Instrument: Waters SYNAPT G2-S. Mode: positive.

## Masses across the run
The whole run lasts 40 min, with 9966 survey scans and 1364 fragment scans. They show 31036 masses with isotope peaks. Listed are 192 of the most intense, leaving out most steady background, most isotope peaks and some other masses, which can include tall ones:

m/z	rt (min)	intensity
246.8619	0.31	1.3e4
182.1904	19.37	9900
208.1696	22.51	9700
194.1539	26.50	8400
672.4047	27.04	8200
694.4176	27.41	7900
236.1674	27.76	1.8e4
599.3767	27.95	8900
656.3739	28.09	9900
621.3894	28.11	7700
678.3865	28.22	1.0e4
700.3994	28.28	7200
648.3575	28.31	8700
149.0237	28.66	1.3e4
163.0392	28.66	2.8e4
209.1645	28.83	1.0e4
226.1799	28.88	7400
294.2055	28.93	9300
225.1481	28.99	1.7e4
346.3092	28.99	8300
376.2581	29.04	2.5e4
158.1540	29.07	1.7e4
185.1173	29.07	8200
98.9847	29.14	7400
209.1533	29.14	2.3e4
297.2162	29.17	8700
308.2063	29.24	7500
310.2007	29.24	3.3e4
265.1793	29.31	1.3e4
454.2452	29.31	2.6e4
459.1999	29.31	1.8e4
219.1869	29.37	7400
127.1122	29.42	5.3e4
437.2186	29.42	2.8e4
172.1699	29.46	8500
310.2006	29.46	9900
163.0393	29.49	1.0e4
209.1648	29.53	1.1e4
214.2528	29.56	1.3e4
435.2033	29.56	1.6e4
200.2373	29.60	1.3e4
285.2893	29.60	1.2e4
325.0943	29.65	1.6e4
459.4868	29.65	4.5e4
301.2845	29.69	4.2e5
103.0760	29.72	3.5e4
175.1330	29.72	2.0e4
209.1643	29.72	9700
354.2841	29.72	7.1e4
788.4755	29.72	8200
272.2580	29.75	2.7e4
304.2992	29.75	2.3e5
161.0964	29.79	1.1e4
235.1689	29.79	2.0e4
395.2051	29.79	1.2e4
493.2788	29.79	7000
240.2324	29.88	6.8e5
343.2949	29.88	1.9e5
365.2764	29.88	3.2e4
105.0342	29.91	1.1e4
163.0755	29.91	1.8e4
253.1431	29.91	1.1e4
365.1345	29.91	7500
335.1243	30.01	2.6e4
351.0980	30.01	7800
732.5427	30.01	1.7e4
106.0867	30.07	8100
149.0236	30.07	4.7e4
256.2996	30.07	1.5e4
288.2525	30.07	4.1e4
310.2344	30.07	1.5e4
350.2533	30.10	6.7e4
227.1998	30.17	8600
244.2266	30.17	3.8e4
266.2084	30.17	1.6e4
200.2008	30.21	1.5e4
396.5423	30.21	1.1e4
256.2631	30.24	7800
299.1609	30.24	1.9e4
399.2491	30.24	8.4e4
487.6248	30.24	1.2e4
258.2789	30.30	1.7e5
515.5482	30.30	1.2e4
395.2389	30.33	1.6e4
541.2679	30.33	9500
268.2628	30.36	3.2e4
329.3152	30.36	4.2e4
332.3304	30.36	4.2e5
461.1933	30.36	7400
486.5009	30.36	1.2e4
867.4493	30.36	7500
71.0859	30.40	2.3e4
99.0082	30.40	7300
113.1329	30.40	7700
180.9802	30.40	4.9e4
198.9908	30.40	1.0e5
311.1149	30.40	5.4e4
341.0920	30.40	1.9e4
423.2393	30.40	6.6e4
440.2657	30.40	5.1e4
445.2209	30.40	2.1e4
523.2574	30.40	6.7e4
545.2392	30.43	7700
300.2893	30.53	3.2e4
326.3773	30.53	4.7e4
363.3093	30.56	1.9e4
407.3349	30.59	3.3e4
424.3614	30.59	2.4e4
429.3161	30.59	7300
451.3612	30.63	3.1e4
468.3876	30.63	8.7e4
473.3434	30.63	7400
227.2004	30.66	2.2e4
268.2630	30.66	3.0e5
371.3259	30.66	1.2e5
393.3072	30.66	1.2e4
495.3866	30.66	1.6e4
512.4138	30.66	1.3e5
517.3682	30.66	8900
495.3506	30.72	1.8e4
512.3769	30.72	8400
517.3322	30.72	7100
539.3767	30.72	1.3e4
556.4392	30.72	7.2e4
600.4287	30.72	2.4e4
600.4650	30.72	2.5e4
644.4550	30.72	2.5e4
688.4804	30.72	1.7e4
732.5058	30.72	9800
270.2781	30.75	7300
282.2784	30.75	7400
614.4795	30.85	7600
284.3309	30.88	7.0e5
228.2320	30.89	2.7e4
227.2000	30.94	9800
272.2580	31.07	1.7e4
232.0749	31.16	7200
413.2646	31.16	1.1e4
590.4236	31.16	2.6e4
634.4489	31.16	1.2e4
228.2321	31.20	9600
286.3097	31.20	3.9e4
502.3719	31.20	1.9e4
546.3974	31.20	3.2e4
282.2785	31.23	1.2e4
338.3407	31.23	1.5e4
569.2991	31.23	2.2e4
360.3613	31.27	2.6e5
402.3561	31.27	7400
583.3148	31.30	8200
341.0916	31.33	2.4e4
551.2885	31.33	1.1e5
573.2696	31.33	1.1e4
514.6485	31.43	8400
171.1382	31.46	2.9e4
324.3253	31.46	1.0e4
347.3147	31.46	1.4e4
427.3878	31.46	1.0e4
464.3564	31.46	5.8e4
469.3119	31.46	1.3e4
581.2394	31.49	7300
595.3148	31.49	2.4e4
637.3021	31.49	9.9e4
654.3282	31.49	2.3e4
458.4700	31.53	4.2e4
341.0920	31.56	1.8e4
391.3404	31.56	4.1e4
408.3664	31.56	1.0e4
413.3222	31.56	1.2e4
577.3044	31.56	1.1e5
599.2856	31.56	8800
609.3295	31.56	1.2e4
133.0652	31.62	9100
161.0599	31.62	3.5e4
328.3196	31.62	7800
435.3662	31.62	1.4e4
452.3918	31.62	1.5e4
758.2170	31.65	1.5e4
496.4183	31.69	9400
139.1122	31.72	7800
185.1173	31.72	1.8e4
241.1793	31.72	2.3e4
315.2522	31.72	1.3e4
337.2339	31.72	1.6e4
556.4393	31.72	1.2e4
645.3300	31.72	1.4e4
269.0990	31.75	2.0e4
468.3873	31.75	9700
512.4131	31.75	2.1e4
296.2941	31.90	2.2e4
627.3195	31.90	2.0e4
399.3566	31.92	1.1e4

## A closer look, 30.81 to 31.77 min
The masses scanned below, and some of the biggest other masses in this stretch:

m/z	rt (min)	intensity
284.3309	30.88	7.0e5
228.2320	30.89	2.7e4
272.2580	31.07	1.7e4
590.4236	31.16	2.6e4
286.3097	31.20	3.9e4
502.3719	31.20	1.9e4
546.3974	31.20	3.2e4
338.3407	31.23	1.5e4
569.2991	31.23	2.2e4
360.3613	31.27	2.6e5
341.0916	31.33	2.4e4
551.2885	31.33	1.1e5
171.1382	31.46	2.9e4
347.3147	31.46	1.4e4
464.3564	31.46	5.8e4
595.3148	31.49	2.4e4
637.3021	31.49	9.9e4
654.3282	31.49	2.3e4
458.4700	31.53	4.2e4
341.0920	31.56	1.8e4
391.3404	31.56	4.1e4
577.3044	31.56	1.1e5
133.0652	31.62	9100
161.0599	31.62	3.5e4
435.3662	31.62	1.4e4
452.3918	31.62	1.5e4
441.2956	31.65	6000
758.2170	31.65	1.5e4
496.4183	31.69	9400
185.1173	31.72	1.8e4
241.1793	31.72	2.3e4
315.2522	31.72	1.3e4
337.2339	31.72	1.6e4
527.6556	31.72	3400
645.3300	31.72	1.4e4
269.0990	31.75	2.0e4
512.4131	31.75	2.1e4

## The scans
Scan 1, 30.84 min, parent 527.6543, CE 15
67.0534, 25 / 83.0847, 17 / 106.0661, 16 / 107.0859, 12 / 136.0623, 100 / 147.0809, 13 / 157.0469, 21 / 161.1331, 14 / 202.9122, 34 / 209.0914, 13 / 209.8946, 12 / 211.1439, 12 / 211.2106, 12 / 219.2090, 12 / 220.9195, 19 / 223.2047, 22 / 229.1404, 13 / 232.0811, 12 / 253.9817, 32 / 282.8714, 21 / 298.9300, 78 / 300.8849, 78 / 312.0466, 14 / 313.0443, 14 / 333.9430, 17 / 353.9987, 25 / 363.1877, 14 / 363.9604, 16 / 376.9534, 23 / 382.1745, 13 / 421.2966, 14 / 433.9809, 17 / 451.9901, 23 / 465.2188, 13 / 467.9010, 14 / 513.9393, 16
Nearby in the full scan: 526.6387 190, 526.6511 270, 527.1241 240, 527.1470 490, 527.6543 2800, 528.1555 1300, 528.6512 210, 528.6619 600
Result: Small ions: 107.0859 C8H11+, 83.0847 C6H11+. The spectrum may be mixed.

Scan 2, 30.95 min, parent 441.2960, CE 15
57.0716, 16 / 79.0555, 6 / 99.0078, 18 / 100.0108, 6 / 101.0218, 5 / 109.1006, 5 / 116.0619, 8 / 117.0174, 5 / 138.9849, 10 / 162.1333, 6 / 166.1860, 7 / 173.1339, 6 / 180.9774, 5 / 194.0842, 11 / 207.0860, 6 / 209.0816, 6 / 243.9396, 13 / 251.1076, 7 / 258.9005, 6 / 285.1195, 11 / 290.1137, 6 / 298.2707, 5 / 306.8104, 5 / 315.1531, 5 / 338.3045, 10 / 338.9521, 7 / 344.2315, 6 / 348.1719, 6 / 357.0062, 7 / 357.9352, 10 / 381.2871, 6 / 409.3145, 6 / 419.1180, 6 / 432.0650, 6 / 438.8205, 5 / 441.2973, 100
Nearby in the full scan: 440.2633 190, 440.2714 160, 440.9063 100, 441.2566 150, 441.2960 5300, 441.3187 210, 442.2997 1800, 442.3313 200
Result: Small ions: 99.0078 C4H3O3+, 79.0555 C6H7+.

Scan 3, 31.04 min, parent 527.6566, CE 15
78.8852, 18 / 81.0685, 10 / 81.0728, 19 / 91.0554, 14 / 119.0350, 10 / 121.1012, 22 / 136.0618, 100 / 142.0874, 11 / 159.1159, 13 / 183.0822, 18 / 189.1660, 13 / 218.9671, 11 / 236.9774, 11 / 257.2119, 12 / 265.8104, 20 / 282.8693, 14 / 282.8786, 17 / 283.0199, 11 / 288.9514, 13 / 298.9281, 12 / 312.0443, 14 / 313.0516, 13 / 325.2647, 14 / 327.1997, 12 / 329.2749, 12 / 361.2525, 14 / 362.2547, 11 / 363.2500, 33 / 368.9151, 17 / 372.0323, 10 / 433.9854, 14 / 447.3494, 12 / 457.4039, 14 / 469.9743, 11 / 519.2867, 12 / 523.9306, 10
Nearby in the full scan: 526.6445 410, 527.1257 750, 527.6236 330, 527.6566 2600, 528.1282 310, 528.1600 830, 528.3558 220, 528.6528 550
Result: Small ions: 142.0874 C7H12NO2+, 121.1012 C9H13+. The spectrum may be mixed.

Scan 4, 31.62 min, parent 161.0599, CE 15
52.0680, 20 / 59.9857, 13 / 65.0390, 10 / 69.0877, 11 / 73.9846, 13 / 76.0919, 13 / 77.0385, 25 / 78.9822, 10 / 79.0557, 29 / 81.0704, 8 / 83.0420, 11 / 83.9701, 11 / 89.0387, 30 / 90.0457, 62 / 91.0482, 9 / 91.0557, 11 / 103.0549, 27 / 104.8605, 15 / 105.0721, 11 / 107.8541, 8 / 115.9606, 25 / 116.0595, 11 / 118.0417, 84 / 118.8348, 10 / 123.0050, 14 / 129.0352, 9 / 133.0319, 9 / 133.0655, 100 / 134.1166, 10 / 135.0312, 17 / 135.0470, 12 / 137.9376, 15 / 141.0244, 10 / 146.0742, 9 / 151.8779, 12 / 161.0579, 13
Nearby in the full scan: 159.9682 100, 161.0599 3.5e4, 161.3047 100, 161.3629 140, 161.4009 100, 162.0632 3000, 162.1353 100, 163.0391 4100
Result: Composition C10H9O2+; not identified further.
Fragment ions: 65.0390 = C5H5+ loss of C5H4O2; 77.0385 = C6H5+ loss of C4H4O2; 79.0557 = C6H7+ loss of C4H2O2; 89.0387 = C7H5+ loss of C3H4O2; 91.0557 = C7H7+ loss of C3H2O2; 103.0549 = C8H7+ loss of C2H2O2; 133.0655 = C9H9O+ loss of CO; 161.0579 = C10H9O2+ (precursor)

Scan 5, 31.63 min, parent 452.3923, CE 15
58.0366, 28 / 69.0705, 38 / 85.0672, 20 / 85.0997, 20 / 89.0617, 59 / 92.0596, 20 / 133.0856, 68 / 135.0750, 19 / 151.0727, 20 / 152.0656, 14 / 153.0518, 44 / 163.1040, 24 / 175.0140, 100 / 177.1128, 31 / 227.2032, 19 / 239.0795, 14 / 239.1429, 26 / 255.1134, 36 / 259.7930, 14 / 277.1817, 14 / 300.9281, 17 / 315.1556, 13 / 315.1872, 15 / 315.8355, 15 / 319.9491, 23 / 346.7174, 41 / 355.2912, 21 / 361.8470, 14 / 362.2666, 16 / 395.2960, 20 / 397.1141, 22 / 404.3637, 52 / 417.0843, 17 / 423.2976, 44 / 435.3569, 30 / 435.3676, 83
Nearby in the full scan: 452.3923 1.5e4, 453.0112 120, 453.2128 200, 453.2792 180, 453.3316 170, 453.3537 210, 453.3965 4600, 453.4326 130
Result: Precursor loses NH3 to 435.3676. Small ions: 85.0997 C6H13+, 69.0705 C5H9+.

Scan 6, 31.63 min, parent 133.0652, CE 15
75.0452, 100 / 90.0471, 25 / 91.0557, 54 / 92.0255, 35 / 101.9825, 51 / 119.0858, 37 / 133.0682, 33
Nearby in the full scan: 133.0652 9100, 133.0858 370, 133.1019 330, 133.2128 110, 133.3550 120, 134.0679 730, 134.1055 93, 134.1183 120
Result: Comes out with scan 4, whose fragments include this mass, so it may be a piece formed before the scan. Without that clue: Composition C9H9O+; not identified further. Possibly formed in the source. Some main peaks are unassigned, so the spectrum may be mixed.

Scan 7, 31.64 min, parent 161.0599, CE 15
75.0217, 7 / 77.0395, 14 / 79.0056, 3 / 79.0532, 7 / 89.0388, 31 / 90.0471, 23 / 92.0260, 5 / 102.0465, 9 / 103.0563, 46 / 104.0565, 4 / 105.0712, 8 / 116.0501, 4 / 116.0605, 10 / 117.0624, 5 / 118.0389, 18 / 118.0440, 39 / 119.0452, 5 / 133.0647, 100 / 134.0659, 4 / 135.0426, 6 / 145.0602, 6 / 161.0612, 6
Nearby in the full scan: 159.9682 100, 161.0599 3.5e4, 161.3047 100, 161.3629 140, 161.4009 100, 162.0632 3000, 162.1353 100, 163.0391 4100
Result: [M+H-H2O]+ of C10H10O3, probably 4-Methoxycinnamic acid, COc1ccc(C=CC(=O)O)cc1. Likely class: Cinnamic acids and derivatives.
Fragment ions: 77.0395 = C6H5+ phenyl; 79.0532 = C6H7+ loss of C4H2O2; 89.0388 = C7H5+ loss of C3H4O2; 105.0712 = C8H9+ loss of C2O2; 133.0647 = C9H9O+ loss of CO; 135.0426 = C8H7O2+ loss of C2H2
Ranked candidates for C10H10O3 [M+H-H2O]+: 0.78 4-Methoxycinnamic acid, COc1ccc(C=CC(=O)O)cc1; 0.03 3-Methoxycinnamic acid, COc1cccc(C=CC(=O)O)c1; 0.19 something else

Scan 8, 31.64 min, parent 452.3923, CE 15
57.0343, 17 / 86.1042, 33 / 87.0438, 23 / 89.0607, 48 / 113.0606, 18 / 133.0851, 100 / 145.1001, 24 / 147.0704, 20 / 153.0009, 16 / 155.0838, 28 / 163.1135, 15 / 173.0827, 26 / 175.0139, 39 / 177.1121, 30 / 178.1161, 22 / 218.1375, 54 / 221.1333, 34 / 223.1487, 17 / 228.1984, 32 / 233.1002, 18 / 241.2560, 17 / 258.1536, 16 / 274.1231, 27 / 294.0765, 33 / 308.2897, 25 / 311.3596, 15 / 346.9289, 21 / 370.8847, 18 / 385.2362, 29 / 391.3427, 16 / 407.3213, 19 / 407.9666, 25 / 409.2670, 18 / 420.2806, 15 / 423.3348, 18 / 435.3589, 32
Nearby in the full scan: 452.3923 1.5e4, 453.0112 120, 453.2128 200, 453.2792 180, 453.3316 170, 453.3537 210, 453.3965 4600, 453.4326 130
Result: Best ion formula, uncertain: C24H54NO6+. The call may need more than this one scan.

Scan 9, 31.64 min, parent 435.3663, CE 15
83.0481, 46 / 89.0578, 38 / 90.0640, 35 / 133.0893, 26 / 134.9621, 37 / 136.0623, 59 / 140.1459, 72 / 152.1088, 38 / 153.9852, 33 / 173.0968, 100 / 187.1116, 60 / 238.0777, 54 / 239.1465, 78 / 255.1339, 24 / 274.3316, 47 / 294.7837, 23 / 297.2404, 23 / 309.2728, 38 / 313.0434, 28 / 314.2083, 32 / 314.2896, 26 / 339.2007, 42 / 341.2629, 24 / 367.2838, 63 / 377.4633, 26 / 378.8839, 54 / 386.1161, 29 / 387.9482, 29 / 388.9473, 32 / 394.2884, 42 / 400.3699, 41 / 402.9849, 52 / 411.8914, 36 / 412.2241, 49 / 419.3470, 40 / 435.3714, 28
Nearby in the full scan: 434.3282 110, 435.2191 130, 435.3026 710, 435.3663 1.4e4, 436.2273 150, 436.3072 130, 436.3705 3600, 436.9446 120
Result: Best ion formula, uncertain: C24H51O6+. The call may need more than this one scan. Some main peaks are unassigned, so the spectrum may be mixed.

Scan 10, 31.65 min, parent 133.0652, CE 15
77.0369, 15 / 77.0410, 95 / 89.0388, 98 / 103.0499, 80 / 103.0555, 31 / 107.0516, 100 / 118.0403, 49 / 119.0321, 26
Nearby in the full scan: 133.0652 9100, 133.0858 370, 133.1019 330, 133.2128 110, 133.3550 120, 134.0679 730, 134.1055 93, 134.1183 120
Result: Appears at about the same time as scan 7, whose fragments include this mass, so it may be a piece broken off in the ion source. From this scan alone: Composition C9H9O+; not identified further. Possibly formed in the source. Some main peaks are unassigned, so the spectrum may be mixed.

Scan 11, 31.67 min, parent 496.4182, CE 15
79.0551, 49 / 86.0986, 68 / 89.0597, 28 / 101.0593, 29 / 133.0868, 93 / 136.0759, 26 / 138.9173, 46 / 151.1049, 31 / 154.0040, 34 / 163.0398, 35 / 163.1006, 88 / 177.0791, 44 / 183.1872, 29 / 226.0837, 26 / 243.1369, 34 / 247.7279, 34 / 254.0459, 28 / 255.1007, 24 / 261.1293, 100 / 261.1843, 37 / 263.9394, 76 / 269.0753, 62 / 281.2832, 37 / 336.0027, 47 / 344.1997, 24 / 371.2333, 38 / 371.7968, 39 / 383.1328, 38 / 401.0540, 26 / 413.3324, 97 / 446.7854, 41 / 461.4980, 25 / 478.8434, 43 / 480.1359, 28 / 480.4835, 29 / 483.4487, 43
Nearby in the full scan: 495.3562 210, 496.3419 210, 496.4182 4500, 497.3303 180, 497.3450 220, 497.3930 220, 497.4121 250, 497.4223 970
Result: Small ions: 89.0597 C4H9O2+, 79.0551 C6H7+. Commonly read as 89.0597 (polyethylene glycol unit), though other structures fit.

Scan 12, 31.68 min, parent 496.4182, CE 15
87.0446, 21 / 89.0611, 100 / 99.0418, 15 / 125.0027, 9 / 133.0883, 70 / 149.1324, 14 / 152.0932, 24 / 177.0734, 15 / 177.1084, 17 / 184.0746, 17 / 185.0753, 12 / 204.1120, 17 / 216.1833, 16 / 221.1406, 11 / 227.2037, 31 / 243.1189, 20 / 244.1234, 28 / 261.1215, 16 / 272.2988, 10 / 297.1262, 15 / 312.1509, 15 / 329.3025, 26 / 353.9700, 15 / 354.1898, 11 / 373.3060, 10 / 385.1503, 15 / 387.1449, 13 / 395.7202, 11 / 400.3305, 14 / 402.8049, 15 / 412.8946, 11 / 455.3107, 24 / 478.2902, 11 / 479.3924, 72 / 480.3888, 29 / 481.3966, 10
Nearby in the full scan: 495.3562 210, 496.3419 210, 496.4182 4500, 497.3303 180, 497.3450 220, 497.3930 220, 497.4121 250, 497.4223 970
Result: Best ion formula, uncertain: C26H58NO7+. The call may need more than this one scan.

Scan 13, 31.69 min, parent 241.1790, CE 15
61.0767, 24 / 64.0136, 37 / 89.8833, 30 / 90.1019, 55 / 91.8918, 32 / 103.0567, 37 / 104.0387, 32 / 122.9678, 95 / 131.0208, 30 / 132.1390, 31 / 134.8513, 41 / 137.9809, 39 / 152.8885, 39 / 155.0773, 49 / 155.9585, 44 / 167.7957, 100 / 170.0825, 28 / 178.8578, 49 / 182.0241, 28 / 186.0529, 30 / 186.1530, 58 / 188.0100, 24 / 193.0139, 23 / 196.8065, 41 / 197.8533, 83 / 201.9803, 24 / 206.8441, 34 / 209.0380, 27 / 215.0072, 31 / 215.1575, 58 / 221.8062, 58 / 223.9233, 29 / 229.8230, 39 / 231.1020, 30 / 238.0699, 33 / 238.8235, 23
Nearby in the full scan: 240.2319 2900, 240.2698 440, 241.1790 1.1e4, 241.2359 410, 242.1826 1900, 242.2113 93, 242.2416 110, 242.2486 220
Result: Small ions: 132.1390 C7H18NO+, 90.1019 C3H12N3+, 61.0767 C2H9N2+.

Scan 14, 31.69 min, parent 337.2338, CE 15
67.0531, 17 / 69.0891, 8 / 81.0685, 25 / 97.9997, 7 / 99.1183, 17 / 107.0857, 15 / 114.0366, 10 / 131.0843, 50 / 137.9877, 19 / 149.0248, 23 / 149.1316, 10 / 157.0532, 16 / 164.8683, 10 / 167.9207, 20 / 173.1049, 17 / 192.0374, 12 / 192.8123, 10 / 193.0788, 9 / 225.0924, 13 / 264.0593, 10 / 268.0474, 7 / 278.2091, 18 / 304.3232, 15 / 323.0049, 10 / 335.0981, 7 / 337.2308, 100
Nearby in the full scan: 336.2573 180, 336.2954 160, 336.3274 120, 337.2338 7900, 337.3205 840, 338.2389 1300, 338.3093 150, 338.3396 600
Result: Composition C18H34NaO4+; not identified further. Another ion of the same compound would help confirm this.

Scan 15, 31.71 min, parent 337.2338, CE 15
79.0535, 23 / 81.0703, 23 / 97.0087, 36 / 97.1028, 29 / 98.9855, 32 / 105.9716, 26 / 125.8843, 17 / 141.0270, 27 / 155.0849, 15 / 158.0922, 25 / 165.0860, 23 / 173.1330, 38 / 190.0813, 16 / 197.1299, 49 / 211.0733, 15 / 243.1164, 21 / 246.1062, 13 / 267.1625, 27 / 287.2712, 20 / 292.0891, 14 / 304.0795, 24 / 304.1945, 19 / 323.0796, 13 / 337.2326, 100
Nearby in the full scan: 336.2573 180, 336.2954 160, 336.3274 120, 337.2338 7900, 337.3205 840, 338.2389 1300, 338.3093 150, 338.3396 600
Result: Composition C18H34NaO4+; not identified further. Another ion of the same compound would help confirm this.

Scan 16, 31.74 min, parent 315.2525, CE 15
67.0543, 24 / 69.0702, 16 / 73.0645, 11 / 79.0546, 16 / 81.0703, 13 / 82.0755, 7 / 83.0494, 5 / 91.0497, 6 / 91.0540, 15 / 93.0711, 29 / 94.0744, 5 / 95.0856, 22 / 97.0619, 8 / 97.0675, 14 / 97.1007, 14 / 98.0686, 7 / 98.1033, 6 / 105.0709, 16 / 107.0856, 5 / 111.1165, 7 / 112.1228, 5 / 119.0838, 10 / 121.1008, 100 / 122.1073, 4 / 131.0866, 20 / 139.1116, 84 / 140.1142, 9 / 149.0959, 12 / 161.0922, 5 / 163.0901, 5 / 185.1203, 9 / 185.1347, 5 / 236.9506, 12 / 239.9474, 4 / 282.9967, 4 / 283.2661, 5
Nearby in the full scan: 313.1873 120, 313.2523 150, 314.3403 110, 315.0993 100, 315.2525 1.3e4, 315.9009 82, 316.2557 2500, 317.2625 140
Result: C18H34O4, [M+H]+: Dibutyl sebacate or an isomer (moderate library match). CCCCOC(=O)CCCCCCCCC(=O)OCCCC. Class: Lipids and lipid-like molecules / Fatty Acyls.
Fragment ions: 67.0543 = C5H7+; 69.0702 = C5H9+; 73.0645 = C4H9O+; 79.0546 = C6H7+; 81.0703 = C6H9+; 83.0494 = C5H7O+; 91.0540 = C7H7+; 93.0711 = C7H9+; 95.0856 = C7H11+; 97.1007 = C7H13+; 107.0856 = C8H11+; 111.1165 = C8H15+; 121.1008 = C9H13+; 131.0866 = C10H11+; 139.1116 = C9H15O+; 149.0959 = C10H13O+

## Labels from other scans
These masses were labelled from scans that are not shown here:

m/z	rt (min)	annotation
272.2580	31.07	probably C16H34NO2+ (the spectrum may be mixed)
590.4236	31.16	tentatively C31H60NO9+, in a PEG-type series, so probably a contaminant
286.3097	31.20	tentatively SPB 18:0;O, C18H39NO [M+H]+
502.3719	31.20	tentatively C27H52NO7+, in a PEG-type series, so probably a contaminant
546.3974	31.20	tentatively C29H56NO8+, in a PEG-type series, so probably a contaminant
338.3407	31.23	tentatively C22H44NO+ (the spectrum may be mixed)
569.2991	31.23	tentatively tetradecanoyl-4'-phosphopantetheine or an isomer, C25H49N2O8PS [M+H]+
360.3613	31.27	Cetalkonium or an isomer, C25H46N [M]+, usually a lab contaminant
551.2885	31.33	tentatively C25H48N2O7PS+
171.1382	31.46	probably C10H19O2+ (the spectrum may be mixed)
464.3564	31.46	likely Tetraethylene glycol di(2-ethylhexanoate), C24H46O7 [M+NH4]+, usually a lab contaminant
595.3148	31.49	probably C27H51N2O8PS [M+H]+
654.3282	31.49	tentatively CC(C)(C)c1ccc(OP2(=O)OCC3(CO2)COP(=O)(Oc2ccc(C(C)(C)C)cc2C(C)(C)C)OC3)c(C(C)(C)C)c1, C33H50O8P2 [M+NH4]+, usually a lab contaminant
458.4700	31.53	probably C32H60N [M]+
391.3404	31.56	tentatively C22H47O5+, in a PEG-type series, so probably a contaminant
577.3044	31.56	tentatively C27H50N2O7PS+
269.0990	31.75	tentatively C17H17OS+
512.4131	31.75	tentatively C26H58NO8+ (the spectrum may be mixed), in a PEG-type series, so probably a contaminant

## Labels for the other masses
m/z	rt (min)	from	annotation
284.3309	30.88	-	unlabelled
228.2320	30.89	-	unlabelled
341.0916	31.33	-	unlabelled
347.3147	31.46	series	probably an ethoxylated polymer, one of a series with steps of C2H4O
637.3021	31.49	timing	probably [M+H]+ of the molecule that gives 654.3282 (C33H50O8P2), usually a lab contaminant
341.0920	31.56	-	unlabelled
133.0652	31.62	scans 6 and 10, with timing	C9H9O+, probably an in-source fragment of the molecule that gives 161.0599 (likely 4-Methoxycinnamic acid)
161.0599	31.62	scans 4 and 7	likely 4-Methoxycinnamic acid, C10H10O3 [M+H-H2O]+
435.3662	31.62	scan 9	tentatively C24H51O6+ (the spectrum may be mixed), in a PEG-type series, so probably a contaminant
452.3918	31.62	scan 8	tentatively C24H54NO6+, in a PEG-type series, so probably a contaminant
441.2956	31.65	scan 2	unlabelled
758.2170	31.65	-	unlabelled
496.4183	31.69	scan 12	tentatively C26H58NO7+, in a PEG-type series, so probably a contaminant
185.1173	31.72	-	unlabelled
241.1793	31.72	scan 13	unlabelled
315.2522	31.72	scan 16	tentatively Dibutyl sebacate or an isomer, C18H34O4 [M+H]+, usually a lab contaminant
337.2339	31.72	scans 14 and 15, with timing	probably [M+Na]+ of the molecule that gives 315.2522 (tentatively Dibutyl sebacate or an isomer), usually a lab contaminant
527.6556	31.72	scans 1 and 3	unlabelled
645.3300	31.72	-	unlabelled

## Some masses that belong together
- At 31.49 min, 2 masses probably come from one molecule, tentatively CC(C)(C)c1ccc(OP2(=O)OCC3(CO2)COP(=O)(Oc2ccc(C(C)(C)C)cc2C(C)(C)C)OC3)c(C(C)(C)C)c1 (C33H50O8P2), usually a lab contaminant: 654.3282 [M+NH4]+ and 637.3021 [M+H]+.
- At 31.62 min, 2 masses probably come from one molecule, likely 4-Methoxycinnamic acid (C10H10O3): 161.0599 [M+H-H2O]+ and 133.0652 fragment.
- At 31.72 min, 2 masses probably come from one molecule, tentatively Dibutyl sebacate or an isomer (C18H34O4), usually a lab contaminant: 315.2522 [M+H]+ and 337.2339 [M+Na]+.